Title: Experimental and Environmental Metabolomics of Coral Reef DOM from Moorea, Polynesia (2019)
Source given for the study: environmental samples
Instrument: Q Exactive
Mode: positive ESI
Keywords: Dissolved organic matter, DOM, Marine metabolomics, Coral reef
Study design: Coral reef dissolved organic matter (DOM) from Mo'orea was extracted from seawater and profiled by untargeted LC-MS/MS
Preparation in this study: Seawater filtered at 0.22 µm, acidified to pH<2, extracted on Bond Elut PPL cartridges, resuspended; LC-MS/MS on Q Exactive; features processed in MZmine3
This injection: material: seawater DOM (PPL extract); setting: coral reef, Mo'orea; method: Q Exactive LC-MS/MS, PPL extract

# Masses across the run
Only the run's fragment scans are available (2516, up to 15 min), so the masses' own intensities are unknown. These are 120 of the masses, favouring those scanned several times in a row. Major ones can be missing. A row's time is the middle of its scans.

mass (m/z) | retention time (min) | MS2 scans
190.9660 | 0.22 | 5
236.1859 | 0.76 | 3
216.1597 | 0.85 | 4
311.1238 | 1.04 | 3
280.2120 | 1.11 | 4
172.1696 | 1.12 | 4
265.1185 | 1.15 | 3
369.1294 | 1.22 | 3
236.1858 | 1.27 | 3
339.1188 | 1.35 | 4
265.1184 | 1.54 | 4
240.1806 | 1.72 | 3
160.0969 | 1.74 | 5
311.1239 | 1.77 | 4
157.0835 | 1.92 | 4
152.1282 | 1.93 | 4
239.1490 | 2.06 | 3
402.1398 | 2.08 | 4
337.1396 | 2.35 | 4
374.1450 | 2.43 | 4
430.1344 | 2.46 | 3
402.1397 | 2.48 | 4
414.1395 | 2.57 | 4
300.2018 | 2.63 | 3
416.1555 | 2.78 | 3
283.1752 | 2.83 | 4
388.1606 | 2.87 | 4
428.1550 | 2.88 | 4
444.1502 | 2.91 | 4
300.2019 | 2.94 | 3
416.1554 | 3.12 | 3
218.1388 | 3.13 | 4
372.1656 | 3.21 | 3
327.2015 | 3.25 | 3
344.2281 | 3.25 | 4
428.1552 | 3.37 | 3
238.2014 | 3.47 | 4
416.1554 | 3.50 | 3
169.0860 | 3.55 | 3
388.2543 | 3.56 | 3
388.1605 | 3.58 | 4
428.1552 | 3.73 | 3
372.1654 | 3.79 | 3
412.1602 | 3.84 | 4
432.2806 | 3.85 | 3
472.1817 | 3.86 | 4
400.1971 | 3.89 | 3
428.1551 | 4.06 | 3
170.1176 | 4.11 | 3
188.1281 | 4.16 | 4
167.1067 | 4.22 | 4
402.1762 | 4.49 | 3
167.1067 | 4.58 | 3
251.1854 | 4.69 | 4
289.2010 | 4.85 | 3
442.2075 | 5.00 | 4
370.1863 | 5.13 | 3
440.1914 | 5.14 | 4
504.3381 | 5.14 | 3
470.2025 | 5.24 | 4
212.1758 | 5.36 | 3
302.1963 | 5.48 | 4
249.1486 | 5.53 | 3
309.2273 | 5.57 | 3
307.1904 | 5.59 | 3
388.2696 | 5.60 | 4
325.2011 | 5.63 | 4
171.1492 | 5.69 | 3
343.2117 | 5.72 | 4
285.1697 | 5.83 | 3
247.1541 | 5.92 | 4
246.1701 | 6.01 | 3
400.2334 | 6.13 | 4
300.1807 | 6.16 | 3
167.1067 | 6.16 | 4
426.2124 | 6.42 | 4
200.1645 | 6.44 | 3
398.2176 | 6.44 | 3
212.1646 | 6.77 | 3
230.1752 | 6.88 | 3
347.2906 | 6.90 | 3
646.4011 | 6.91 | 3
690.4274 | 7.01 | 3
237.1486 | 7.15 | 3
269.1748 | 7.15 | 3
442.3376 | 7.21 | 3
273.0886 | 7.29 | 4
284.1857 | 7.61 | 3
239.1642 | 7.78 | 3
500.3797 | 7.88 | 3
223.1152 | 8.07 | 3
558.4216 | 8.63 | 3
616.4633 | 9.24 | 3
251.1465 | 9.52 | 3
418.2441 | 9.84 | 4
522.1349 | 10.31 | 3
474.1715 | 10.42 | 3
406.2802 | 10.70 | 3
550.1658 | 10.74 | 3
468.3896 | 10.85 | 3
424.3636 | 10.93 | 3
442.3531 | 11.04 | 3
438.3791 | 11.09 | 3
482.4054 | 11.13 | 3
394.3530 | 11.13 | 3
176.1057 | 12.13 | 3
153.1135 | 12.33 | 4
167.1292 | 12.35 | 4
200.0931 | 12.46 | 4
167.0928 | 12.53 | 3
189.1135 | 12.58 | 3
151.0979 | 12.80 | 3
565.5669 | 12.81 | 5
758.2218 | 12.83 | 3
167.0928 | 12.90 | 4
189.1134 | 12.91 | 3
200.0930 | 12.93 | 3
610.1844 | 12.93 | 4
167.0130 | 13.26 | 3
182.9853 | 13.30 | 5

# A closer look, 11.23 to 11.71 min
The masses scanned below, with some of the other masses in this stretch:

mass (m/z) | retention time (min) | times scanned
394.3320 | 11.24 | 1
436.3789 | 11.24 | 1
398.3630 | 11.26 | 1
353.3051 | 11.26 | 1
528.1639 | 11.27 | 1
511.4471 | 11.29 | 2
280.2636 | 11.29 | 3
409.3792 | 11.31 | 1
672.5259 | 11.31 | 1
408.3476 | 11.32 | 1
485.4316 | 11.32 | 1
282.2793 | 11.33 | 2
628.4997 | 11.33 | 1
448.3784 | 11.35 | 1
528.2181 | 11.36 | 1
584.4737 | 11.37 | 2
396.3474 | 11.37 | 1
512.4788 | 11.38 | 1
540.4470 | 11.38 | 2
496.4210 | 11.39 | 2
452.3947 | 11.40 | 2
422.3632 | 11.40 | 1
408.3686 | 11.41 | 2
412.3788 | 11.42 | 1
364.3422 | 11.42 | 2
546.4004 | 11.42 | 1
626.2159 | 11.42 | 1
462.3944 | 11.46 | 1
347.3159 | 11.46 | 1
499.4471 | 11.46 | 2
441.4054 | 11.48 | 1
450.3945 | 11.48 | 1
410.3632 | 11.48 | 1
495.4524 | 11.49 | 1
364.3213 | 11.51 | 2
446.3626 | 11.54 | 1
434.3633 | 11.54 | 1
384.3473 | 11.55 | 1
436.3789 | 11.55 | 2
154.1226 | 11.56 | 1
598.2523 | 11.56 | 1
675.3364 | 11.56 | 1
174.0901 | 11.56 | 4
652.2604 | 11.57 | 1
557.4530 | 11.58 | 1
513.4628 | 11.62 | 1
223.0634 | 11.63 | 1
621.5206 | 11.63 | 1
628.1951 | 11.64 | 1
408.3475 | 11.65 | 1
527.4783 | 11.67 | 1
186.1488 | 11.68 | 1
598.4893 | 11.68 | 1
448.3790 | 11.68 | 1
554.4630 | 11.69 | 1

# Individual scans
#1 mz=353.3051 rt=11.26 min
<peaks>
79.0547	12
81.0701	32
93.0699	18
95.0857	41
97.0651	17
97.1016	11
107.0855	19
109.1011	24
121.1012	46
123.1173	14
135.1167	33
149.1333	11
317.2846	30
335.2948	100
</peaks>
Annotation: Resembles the [M+H]+ spectrum of FA 20:2 (m/z 309.2788); the precursor differs by +C2H4O. That gives C22H40O3 ([M+H]+). The formula is firmer than the structure.
Peak assignments: 335.2948 = C22H39O2+ (loss of H2O) | 317.2846 = C22H37O+ (loss of 2 H2O) | 149.1333 = C11H17+ | 135.1167 = C10H15+ | 123.1173 = C9H15+ | 109.1011 = C8H13+ | 107.0855 = C8H11+ | 97.1016 = C7H13+ | 97.0651 = C6H9O+ | 95.0857 = C7H11+ | 93.0699 = C7H9+ | 81.0701 = C6H9+ | 79.0547 = C6H7+

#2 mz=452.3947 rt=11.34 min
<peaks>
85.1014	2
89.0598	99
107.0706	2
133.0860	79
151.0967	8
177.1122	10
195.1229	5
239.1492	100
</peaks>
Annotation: Likely CCCCCCCCCCCCCCOCCOCCOCCOCCOCCO or a close isomer (C24H50O6, [M+NH4]+). Class: Organooxygen compounds.
Peak assignments: 239.1492 = C10H23O6+ | 195.1229 = C8H19O5+ | 151.0967 = C6H15O4+

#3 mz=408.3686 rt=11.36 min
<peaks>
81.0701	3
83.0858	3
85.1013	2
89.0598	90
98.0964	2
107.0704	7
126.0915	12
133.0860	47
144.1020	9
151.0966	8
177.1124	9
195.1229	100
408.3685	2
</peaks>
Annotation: [M+NH4]+ of C22H46O5; a weak lead is 2-[2-[2-(2-tetradecoxyethoxy)ethoxy]ethoxy]ethanol, CCCCCCCCCCCCCCOCCOCCOCCOCCO or something close to it. Class: Organooxygen compounds.
Peak assignments: 408.3685 = precursor | 195.1229 = C8H19O5+ | 151.0966 = C6H15O4+ | 107.0704 = C4H11O3+

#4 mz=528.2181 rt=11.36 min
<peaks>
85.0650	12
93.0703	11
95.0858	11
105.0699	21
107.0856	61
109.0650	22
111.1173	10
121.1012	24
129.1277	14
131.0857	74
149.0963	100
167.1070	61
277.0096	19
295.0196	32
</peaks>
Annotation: By mass alone: 167.1070 C10H15O2+, 149.0963 C10H13O+, 131.0857 C10H11+, 129.1277 C8H17O+, 111.1173 C8H15+, 109.0650 C7H9O+, 107.0856 C8H11+, 105.0699 C8H9+, 95.0858 C7H11+, 93.0703 C7H9+, 85.0650 C5H9O+. No confident formula. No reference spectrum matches.

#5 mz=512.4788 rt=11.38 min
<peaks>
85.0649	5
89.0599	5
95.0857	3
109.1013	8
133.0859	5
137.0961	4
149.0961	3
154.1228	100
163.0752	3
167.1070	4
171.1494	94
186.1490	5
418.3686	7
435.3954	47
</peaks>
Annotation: Formula candidates: C30H62N3O3+ 0.56. The first would be C30H61N3O3 as [M+H]+. Assuming C30H62N3O3+: assigned ions: 435.3954 C27H51N2O2+, 186.1490 C10H20NO2+, 171.1494 C9H19N2O+, 154.1228 C9H16NO+, 109.1013 C8H13+, 85.0649 C5H9O+. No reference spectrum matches.

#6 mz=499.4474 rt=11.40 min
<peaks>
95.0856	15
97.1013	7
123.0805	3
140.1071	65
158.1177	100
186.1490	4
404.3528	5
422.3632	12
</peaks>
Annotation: Tentative composition C29H59N2O4+. Class: Fatty Acyls.
Peak assignments: 422.3632 = C26H48NO3+ | 404.3528 = C26H46NO2+ | 158.1177 = C8H16NO2+ | 140.1071 = C8H14NO+ | 97.1013 = C7H13+ | 95.0856 = C7H11+

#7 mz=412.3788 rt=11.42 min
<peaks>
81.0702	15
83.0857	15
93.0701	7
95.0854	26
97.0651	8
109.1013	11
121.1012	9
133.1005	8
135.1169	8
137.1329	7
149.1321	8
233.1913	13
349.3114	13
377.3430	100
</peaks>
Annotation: Ion C25H50NO3+, likely [M+NH4]+ of C25H46O3; structure open.

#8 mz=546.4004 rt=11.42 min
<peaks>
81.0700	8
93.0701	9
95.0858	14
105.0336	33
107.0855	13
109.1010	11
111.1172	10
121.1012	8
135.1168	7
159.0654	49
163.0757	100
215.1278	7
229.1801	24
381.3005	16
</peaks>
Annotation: Tentative composition C29H56NO8+.
Peak assignments: 381.3005 = C23H41O4+ | 229.1801 = C13H25O3+ | 215.1278 = C11H19O4+ | 163.0757 = C10H11O2+ | 159.0654 = C7H11O4+ | 135.1168 = C10H15+ | 111.1172 = C8H15+ | 109.1010 = C8H13+ | 107.0855 = C8H11+ | 105.0336 = C7H5O+ | 95.0858 = C7H11+ | 93.0701 = C7H9+ | 81.0700 = C6H9+

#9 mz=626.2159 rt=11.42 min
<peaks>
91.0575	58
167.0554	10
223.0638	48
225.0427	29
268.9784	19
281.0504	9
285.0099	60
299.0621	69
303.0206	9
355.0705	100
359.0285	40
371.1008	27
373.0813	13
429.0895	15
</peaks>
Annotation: Likely siloxane background ion.

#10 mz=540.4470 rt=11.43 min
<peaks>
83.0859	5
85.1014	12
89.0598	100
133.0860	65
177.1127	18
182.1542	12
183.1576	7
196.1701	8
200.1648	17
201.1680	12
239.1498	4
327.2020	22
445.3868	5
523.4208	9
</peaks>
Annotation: [M+NH4]+ of C28H58O8; a weak lead is CCCCCCCCCCCCCCOCCOCCOCCOCCOCCOCCOCCO or something close to it. Class: Organooxygen compounds.
Peak assignments: 523.4208 = C28H59O8+ (loss of NH3) | 327.2020 = C14H31O8+ | 239.1498 = C10H23O6+ | 200.1648 = C11H22NO2+ | 196.1701 = C12H22NO+ | 182.1542 = C11H20NO+ | 85.1014 = C6H13+ | 83.0859 = C6H11+

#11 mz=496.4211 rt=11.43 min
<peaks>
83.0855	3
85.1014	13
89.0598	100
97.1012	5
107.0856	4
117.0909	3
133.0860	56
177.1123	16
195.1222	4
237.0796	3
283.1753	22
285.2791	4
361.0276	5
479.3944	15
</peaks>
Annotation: Ion C26H58NO7+, likely [M+NH4]+ of C26H54O7; structure open.
Peak assignments: 479.3944 = C26H55O7+ (loss of NH3) | 283.1753 = C12H27O7+ | 97.1012 = C7H13+ | 85.1014 = C6H13+

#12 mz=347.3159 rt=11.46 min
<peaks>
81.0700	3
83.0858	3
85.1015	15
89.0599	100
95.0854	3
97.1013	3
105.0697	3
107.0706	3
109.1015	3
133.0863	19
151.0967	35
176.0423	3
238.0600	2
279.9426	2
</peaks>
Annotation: Likely 2-[2-(2-tetradecoxyethoxy)ethoxy]ethanol, CCCCCCCCCCCCCCOCCOCCOCCO or a close isomer (C20H42O4, [M+H]+). Class: Organooxygen compounds.
Peak assignments: 151.0967 = C6H15O4+ | 85.1015 = C6H13+

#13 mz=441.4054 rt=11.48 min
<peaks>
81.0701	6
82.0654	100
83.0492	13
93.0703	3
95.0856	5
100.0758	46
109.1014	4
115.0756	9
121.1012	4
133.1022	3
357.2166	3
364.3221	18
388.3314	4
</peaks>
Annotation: Tentative composition C26H53N2O3+.
Peak assignments: 364.3221 = C23H42NO2+ | 115.0756 = C6H11O2+ | 100.0758 = C5H10NO+ | 95.0856 = C7H11+ | 83.0492 = C5H7O+ | 82.0654 = C5H8N+ | 81.0701 = C6H9+

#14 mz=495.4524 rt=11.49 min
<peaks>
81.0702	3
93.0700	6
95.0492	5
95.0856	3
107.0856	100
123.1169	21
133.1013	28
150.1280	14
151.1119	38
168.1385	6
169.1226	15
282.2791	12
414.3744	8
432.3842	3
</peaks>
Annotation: Tentative composition C30H59N2O3+. Another ion of the same compound would help confirm this.
Peak assignments: 414.3744 = C28H48NO+ | 282.2791 = C18H36NO+ | 169.1226 = C10H17O2+ | 168.1385 = C10H18NO+ | 151.1119 = C10H15O+ | 150.1280 = C10H16N+ | 133.1013 = C10H13+ | 123.1169 = C9H15+ | 107.0856 = C8H11+ | 95.0492 = C6H7O+ | 93.0700 = C7H9+

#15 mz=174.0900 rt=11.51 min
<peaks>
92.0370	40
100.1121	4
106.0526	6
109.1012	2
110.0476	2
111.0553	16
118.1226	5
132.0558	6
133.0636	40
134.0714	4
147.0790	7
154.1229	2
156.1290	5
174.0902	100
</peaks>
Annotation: Mass differences fit HCN to 147.0790. By mass alone: 134.0714 C7H8N3+, 132.0558 C7H6N3+, 100.1121 C6H14N+. No confident formula. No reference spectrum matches.

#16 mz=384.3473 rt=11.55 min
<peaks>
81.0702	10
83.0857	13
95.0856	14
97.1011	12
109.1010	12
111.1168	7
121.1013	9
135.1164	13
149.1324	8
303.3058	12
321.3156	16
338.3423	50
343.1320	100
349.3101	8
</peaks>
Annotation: Ion C23H46NO3+, likely [M+H]+ of C23H45NO3; structure open.
Peak assignments: 349.3101 = C23H41O2+ (loss of H2O + NH3) | 338.3423 = C22H44NO+ (loss of CH2O2) | 321.3156 = C22H41O+ (loss of CH5NO2) | 303.3058 = C22H39+ | 149.1324 = C11H17+ | 135.1164 = C10H15+ | 111.1168 = C8H15+ | 109.1010 = C8H13+ | 97.1011 = C7H13+ | 95.0856 = C7H11+ | 83.0857 = C6H11+ | 81.0702 = C6H9+
Ranked candidates for C23H45NO3 [M+H]+: 23-amino-23-oxotricosanoic acid, NC(=O)CCCCCCCCCCCCCCCCCCCCCC(=O)O, p=0.14 | other, p=0.86

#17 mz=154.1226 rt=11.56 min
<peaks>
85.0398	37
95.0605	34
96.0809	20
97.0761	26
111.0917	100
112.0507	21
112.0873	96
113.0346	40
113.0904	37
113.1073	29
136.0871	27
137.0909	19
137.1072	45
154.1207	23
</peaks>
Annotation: The ion is C9H16NO+. Some main peaks are unassigned, so the spectrum may be mixed.

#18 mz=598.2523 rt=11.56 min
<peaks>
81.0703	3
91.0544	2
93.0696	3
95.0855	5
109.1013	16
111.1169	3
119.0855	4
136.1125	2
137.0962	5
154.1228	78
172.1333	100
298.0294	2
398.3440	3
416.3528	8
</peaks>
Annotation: By mass alone: 172.1333 C9H18NO2+, 154.1228 C9H16NO+, 109.1013 C8H13+, 95.0855 C7H11+. Formula candidates: C32H37N3NaO7+ 0.08. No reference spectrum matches.

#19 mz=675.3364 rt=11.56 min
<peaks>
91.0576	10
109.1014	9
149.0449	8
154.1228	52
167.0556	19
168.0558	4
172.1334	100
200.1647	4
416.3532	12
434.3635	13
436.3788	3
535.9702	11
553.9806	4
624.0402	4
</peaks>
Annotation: By mass alone: 172.1334 C9H18NO2+, 154.1228 C9H16NO+, 149.0449 C5H9O5+, 109.1014 C8H13+. No confident formula. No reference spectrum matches.

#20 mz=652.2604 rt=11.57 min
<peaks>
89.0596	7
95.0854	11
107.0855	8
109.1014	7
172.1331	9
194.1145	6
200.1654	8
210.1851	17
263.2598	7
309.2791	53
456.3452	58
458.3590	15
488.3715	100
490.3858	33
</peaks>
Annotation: By mass alone: 172.1331 C9H18NO2+, 109.1014 C8H13+, 107.0855 C8H11+, 95.0854 C7H11+, 89.0596 C4H9O2+. No confident formula. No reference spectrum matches.

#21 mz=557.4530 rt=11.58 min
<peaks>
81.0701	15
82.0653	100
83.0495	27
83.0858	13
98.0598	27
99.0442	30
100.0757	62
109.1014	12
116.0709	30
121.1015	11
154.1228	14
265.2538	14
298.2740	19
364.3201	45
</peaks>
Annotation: Tentative composition C31H61N2O6+.
Peak assignments: 298.2740 = C18H36NO2+ | 265.2538 = C18H33O+ | 154.1228 = C9H16NO+ | 116.0709 = C5H10NO2+ | 109.1014 = C8H13+ | 100.0757 = C5H10NO+ | 99.0442 = C5H7O2+ | 98.0598 = C5H8NO+ | 83.0858 = C6H11+ | 83.0495 = C5H7O+ | 82.0653 = C5H8N+ | 81.0701 = C6H9+

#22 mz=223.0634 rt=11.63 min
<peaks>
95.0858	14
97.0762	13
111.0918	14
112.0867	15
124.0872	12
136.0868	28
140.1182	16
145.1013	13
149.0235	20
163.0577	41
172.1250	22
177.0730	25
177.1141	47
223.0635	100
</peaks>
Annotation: By mass alone: 136.0868 C7H10N3+, 124.0872 C6H10N3+, 111.0918 C6H11N2+, 97.0762 C5H9N2+, 95.0858 C7H11+. No confident formula. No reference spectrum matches.

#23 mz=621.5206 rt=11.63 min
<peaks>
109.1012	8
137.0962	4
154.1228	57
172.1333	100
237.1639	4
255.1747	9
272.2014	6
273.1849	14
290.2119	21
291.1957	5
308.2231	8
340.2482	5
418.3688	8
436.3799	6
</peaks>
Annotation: Formula candidates: C37H69N2O5+ 0.76. Assuming C37H69N2O5+: assigned product ions: 436.3799 C27H50NO3+, 418.3688 C27H48NO2+, 340.2482 C19H34NO4+, 308.2231 C18H30NO3+, 291.1957 C18H27O3+, 290.2119 C18H28NO2+, 273.1849 C18H25O2+, 272.2014 C18H26NO+, 255.1747 C18H23O+, 237.1639 C18H21+, 172.1333 C9H18NO2+, 154.1228 C9H16NO+, 109.1012 C8H13+. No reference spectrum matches.

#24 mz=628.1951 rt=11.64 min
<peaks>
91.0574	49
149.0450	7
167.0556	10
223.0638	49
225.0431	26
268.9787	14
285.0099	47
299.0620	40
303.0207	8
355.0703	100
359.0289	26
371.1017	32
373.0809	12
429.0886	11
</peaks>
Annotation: Likely siloxane background ion.

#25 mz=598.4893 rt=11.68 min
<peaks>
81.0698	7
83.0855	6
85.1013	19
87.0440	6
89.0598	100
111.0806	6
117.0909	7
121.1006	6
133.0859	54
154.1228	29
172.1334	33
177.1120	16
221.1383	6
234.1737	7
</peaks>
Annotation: The ion is C31H68NO9+.
Peak assignments: 172.1334 = C9H18NO2+ | 154.1228 = C9H16NO+ | 117.0909 = C6H13O2+ | 111.0806 = C7H11O+ | 87.0440 = C4H7O2+ | 85.1013 = C6H13+ | 83.0855 = C6H11+ | 81.0698 = C6H9+

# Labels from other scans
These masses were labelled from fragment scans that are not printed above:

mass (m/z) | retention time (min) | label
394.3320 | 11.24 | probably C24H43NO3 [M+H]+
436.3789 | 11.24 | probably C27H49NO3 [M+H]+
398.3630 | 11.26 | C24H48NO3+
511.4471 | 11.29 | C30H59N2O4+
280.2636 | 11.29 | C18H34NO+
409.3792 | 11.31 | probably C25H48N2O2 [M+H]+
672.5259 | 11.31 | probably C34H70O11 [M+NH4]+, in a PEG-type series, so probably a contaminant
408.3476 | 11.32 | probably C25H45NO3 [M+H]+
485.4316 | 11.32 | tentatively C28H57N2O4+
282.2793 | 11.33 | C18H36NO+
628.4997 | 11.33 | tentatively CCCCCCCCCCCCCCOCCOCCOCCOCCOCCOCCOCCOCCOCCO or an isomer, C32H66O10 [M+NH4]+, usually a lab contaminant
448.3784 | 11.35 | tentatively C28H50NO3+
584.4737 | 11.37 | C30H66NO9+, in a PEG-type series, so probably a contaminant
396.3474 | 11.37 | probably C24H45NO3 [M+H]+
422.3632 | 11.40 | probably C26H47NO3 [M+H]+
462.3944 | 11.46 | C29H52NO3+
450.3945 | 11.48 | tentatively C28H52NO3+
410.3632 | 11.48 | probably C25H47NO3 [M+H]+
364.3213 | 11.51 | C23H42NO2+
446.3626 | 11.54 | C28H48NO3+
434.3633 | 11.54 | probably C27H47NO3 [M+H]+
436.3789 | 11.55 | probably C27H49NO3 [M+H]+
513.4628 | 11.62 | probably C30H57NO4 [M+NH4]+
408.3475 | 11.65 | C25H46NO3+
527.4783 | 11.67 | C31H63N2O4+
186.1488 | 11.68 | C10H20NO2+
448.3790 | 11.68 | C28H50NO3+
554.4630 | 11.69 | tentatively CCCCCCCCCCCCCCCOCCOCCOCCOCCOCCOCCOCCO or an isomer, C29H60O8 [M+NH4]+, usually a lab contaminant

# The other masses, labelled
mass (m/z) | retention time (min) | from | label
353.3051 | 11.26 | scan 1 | probably C22H40O3 [M+H]+
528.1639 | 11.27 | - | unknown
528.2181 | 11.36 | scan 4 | unknown
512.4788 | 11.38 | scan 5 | unknown
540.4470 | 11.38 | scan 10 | tentatively CCCCCCCCCCCCCCOCCOCCOCCOCCOCCOCCOCCO or an isomer, C28H58O8 [M+NH4]+, usually a lab contaminant
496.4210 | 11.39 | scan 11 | probably C26H54O7 [M+NH4]+, in a PEG-type series, so probably a contaminant
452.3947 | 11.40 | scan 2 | likely CCCCCCCCCCCCCCOCCOCCOCCOCCOCCO or an isomer, C24H50O6 [M+NH4]+, usually a lab contaminant
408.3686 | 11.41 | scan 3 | tentatively 2-[2-[2-(2-tetradecoxyethoxy)ethoxy]ethoxy]ethanol or an isomer, C22H46O5 [M+NH4]+, usually a lab contaminant
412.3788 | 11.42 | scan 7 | probably C25H46O3 [M+NH4]+
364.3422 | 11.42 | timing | probably [M+NH4]+ of the molecule that gives 347.3159 (likely 2-[2-(2-tetradecoxyethoxy)ethoxy]ethanol or an isomer), usually a lab contaminant
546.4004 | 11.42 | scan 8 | tentatively C29H56NO8+
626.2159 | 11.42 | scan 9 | probably a siloxane background ion
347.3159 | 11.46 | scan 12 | likely 2-[2-(2-tetradecoxyethoxy)ethoxy]ethanol or an isomer, C20H42O4 [M+H]+, usually a lab contaminant
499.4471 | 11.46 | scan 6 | tentatively C29H59N2O4+
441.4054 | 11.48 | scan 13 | tentatively C26H53N2O3+
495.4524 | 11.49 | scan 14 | tentatively C30H59N2O3+
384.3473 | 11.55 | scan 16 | probably C23H45NO3 [M+H]+
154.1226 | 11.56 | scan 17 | probably C9H16NO+ (the spectrum may be mixed)
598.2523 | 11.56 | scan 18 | unknown
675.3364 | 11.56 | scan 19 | unknown
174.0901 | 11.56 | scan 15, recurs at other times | unknown (perhaps background, or a peak's tail)
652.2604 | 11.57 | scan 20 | unknown
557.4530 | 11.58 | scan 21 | tentatively C31H61N2O6+
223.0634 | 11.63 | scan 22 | unknown
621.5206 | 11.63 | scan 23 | unknown
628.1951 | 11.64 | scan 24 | probably a siloxane background ion
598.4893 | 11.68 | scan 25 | C31H68NO9+, in a PEG-type series, so probably a contaminant

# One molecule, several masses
- At 11.46 min, 2 masses probably come from one molecule, likely 2-[2-(2-tetradecoxyethoxy)ethoxy]ethanol or an isomer (C20H42O4), usually a lab contaminant: 347.3159 [M+H]+ and 364.3422 [M+NH4]+.